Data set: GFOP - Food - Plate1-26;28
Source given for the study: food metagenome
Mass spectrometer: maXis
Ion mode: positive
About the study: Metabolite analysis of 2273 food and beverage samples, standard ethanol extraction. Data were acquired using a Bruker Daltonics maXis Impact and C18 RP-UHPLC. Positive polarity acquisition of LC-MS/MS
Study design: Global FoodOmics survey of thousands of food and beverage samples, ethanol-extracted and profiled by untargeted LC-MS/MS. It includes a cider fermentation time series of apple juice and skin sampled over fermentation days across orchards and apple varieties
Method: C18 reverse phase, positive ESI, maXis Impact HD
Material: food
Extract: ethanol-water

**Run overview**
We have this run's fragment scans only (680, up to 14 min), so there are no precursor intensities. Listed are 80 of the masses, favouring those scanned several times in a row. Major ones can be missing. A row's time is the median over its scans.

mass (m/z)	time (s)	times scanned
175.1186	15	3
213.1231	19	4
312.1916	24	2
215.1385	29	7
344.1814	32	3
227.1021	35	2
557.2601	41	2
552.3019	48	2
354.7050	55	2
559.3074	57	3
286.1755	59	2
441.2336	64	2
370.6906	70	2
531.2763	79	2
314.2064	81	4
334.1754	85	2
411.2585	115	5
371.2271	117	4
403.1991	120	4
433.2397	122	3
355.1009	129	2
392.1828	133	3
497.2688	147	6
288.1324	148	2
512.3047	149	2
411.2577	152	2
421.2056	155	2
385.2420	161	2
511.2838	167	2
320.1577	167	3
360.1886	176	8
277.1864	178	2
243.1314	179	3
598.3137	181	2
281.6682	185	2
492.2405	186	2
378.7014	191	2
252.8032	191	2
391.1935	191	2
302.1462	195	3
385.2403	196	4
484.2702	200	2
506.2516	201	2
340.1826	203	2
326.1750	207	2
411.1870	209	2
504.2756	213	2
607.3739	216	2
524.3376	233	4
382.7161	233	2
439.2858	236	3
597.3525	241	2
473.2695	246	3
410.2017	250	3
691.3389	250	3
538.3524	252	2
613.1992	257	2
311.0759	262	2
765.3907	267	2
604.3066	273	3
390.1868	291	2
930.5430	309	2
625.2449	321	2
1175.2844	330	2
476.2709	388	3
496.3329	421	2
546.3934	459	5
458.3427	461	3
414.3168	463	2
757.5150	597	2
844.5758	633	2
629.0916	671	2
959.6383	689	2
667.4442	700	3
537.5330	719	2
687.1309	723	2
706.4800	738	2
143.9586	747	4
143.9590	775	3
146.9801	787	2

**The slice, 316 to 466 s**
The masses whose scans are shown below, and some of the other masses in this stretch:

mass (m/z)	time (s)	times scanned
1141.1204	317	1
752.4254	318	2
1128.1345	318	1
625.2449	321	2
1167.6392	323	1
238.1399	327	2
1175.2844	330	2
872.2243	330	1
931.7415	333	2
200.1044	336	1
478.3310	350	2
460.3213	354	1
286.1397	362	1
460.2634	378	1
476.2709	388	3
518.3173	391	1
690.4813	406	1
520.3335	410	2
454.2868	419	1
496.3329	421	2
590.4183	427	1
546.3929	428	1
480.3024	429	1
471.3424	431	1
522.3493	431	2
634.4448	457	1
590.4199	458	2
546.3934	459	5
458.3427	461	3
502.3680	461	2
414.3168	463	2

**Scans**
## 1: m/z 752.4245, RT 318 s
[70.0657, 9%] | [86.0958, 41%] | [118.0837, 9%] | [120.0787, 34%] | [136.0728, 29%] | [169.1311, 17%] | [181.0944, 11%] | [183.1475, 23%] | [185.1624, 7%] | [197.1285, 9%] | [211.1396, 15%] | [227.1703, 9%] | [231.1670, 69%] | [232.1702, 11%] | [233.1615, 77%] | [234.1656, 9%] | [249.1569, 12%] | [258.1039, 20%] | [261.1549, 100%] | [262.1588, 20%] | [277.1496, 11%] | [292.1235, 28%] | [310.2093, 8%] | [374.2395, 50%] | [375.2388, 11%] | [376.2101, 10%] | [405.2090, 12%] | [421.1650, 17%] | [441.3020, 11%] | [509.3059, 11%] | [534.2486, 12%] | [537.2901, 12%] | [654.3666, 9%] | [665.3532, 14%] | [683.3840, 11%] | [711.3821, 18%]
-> By mass alone: 86.0958 C5H12N+, 70.0657 C4H8N+. Commonly read as 86.0958 (leucine or isoleucine immonium), though other structures fit.

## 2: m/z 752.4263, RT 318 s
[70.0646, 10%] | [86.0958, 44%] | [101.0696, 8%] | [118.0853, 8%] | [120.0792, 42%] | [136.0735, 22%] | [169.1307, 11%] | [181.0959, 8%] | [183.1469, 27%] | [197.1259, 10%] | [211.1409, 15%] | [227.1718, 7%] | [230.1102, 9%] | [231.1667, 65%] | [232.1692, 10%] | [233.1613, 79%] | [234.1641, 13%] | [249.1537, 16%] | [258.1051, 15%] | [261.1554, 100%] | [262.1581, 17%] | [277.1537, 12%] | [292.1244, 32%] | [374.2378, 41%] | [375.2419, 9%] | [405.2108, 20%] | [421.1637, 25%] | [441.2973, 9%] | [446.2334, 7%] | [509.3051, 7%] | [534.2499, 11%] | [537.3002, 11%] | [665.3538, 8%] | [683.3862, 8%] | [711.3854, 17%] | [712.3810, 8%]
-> By mass alone: 118.0853 C5H12NO2+, 101.0696 C4H9N2O+, 86.0958 C5H12N+, 70.0646 C4H8N+. Commonly read as 86.0958 (leucine or isoleucine immonium), though other structures fit.

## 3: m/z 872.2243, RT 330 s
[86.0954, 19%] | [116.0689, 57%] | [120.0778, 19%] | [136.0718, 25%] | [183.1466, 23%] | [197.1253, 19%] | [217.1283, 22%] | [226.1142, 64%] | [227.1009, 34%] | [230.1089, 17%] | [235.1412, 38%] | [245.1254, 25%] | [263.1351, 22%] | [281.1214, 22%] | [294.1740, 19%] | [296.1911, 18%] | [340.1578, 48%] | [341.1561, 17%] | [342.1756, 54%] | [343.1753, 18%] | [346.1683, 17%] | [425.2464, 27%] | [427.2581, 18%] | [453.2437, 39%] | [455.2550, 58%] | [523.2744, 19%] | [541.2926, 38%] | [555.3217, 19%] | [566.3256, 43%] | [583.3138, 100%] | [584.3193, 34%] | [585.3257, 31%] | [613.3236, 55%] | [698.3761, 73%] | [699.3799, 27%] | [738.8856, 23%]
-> By mass alone: 86.0954 C5H12N+. Commonly read as 86.0954 (leucine or isoleucine immonium), though other structures fit.

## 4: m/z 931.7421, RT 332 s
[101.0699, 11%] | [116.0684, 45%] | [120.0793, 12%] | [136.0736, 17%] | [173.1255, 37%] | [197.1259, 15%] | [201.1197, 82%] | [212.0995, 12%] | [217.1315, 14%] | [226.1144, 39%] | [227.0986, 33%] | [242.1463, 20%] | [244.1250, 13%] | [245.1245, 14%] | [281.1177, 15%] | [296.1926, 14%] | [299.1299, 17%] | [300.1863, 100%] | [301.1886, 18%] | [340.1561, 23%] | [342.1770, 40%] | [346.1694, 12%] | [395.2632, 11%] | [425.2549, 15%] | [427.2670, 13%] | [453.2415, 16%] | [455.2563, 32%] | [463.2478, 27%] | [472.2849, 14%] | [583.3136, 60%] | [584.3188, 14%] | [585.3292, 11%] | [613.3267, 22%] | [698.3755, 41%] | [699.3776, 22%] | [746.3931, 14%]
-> By mass alone: 101.0699 C4H9N2O+.

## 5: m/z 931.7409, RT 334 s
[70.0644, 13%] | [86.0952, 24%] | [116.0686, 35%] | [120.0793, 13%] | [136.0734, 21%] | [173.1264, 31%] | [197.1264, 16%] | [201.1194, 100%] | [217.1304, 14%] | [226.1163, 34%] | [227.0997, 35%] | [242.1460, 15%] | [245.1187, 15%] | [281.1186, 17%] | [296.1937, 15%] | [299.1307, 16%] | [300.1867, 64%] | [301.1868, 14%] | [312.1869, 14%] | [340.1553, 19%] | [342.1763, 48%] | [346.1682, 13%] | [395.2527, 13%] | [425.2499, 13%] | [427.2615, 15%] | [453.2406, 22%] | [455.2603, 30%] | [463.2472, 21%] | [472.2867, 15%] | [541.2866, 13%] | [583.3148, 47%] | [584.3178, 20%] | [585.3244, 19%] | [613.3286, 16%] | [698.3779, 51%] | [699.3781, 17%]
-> By mass alone: 86.0952 C5H12N+, 70.0644 C4H8N+. Commonly read as 86.0952 (leucine or isoleucine immonium), though other structures fit.

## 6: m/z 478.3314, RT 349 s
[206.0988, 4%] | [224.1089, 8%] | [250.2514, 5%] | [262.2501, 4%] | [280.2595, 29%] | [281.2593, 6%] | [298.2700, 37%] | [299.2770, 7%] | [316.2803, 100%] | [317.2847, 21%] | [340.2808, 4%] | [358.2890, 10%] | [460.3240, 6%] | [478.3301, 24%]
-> Neutral losses: C6H10O5 to 316.2803, C6H12O6 to 298.2700.

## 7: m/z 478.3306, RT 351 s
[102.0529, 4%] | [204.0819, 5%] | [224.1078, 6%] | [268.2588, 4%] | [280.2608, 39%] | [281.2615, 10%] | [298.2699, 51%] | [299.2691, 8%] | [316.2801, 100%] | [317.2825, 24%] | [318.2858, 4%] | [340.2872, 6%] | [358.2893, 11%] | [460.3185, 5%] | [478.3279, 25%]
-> Neutral losses: C6H10O5 to 316.2801, C6H12O6 to 298.2699.

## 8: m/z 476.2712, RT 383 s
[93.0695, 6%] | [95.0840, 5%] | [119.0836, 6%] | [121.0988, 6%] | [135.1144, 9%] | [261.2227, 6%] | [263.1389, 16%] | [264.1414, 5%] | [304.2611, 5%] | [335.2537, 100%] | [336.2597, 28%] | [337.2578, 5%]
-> Neutral losses: C2H8NO4P to 335.2537. By mass alone: 93.0695 C7H9+.

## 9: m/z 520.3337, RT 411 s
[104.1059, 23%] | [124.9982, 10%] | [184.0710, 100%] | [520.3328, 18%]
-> The ion is C26H51NO7P+.

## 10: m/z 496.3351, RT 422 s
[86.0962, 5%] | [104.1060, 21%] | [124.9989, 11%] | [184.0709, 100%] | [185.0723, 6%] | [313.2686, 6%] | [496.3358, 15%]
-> Tentative composition C24H51NO7P+. A better scan would help confirm this.

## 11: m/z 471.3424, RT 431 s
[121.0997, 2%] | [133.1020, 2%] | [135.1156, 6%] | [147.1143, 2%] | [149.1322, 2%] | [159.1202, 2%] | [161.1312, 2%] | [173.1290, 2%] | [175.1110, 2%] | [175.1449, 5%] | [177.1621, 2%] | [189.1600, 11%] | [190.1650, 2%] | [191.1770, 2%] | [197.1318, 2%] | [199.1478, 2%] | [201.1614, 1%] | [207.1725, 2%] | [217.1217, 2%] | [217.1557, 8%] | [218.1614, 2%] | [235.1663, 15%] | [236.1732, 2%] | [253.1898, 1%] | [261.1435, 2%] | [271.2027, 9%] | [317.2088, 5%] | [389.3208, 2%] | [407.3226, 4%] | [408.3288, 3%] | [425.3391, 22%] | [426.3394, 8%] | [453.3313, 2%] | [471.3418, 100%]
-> The ion is C30H47O4+. A better scan would help confirm this.

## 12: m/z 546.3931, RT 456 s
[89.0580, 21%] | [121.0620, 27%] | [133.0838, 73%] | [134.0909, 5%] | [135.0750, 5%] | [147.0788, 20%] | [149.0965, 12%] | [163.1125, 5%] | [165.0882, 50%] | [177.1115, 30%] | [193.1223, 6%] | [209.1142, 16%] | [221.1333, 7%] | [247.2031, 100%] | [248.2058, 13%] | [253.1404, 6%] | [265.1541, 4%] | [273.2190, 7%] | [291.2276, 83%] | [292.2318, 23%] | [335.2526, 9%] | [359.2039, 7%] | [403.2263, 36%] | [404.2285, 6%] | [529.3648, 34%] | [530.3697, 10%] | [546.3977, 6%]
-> Neutral losses: NH3 to 529.3648. By mass alone: 149.0965 C10H13O+.

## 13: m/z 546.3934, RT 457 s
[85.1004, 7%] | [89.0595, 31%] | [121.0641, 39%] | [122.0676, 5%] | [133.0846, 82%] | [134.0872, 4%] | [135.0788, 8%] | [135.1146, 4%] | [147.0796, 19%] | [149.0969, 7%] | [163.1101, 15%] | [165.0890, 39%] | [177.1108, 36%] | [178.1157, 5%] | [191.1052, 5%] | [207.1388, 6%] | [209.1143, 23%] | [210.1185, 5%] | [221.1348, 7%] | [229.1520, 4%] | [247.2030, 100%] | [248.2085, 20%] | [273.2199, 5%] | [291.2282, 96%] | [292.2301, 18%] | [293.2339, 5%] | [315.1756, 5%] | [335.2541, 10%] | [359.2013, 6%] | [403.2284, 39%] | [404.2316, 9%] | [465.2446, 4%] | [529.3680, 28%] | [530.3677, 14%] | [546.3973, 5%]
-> [M+NH4]+ of C29H52O8; a weak lead is CCCCCCCCCc1ccc(OCCOCCOCCOCCOCCOCCOCCO)cc1 or something close to it. (p = 0.51).
Ranked candidates for C29H52O8 [M+NH4]+: CCCCCCCCCc1ccc(OCCOCCOCCOCCOCCOCCOCCO)cc1: 0.21; CCCCCCC(C)(C)c1ccc(OCCOCCOCCOCCOCCOCCOCCO)cc1: 0.17; not listed: 0.62
Peak formulas, by exact mass: 546.3973 C29H56NO8+ (precursor); 530.3677 C28H52NO8+ (loss of CH4); 529.3680 C29H53O8+ (loss of NH3); 403.2284 C20H35O8+; 273.2199 C19H29O+; 247.2030 C17H27O+; 207.1388 C13H19O2+; 191.1052 C12H15O2+; 163.1101 C11H15O+; 149.0969 C10H13O+; 147.0796 C10H11O+; 135.0788 C9H11O+; 121.0641 C8H9O+; 85.1004 C6H13+

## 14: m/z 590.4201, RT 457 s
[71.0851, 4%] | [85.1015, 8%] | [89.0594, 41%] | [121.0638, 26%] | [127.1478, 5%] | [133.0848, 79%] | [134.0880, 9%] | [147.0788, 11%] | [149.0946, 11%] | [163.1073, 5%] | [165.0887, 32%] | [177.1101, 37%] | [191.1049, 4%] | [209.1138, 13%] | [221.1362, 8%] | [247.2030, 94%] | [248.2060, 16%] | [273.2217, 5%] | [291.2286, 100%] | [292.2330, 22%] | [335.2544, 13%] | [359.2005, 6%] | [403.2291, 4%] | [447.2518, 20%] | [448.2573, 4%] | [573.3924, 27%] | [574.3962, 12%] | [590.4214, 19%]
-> [M+NH4]+ of C31H56O9; a weak lead is CCCCCCCCCc1ccc(OCCOCCOCCOCCOCCOCCOCCOCCO)cc1 or something close to it. (p = 0.52). Class: Benzene and substituted derivatives.
Ranked candidates for C31H56O9 [M+NH4]+: CCCCCCC(C)(C)c1ccc(OCCOCCOCCOCCOCCOCCOCCOCCO)cc1: 0.19; CCCCCCCCCc1ccc(OCCOCCOCCOCCOCCOCCOCCOCCO)cc1: 0.19; not listed: 0.62
Peak formulas, by exact mass: 590.4214 C31H60NO9+ (precursor); 403.2291 C20H35O8+; 291.2286 C19H31O2+; 273.2217 C19H29O+; 247.2030 C17H27O+; 191.1049 C12H15O2+; 149.0946 C10H13O+; 147.0788 C10H11O+; 127.1478 C9H19+; 121.0638 C8H9O+; 85.1015 C6H13+; 71.0851 C5H11+

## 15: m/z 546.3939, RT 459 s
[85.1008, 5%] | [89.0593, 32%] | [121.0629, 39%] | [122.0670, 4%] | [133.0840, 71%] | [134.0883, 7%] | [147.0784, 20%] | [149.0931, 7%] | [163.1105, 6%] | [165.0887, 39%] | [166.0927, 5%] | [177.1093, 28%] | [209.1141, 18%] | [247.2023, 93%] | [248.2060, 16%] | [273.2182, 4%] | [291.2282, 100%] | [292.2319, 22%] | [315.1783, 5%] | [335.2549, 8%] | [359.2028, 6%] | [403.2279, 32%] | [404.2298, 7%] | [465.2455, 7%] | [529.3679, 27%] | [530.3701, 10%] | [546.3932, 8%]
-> Tentative composition C29H56NO8+. A better scan would help confirm this. Some main peaks are unassigned, so the spectrum may be mixed.

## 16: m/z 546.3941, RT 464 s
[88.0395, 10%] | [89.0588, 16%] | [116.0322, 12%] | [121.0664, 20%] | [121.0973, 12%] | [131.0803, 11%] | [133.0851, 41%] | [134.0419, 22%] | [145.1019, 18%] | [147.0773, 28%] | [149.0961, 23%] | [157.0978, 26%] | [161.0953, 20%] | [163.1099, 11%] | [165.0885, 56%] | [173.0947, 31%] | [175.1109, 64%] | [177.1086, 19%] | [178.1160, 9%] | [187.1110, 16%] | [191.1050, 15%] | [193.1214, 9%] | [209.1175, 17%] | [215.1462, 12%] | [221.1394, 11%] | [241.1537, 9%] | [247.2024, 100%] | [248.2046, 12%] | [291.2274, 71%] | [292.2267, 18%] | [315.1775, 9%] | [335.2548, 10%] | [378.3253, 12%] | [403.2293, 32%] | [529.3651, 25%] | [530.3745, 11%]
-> Tentative composition C29H56NO8+. A better scan would help confirm this.

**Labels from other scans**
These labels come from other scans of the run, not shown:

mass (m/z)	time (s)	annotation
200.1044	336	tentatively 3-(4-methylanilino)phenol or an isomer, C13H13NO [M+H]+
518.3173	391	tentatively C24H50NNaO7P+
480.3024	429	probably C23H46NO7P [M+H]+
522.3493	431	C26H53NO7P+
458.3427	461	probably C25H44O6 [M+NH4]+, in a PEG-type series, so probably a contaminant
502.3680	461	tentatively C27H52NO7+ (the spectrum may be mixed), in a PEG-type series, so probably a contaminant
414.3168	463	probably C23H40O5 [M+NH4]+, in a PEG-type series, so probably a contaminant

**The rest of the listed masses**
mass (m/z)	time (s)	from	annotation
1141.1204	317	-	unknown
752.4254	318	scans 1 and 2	unknown
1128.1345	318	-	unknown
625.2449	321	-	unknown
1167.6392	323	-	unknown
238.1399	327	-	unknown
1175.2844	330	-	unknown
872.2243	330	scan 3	unknown
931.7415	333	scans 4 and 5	unknown
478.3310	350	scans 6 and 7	unknown
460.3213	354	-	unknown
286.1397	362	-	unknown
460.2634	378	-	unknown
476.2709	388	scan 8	unknown
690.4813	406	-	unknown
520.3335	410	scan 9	probably C26H51NO7P+
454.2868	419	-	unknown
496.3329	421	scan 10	tentatively C24H51NO7P+
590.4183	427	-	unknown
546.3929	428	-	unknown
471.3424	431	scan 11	probably C30H47O4+
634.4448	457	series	probably an ethoxylated polymer, in a series with steps of C2H4O
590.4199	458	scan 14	tentatively CCCCCCCCCc1ccc(OCCOCCOCCOCCOCCOCCOCCOCCO)cc1 or an isomer, C31H56O9 [M+NH4]+, usually a lab contaminant
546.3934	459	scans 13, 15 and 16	tentatively CCCCCCCCCc1ccc(OCCOCCOCCOCCOCCOCCOCCO)cc1 or an isomer, C29H52O8 [M+NH4]+, usually a lab contaminant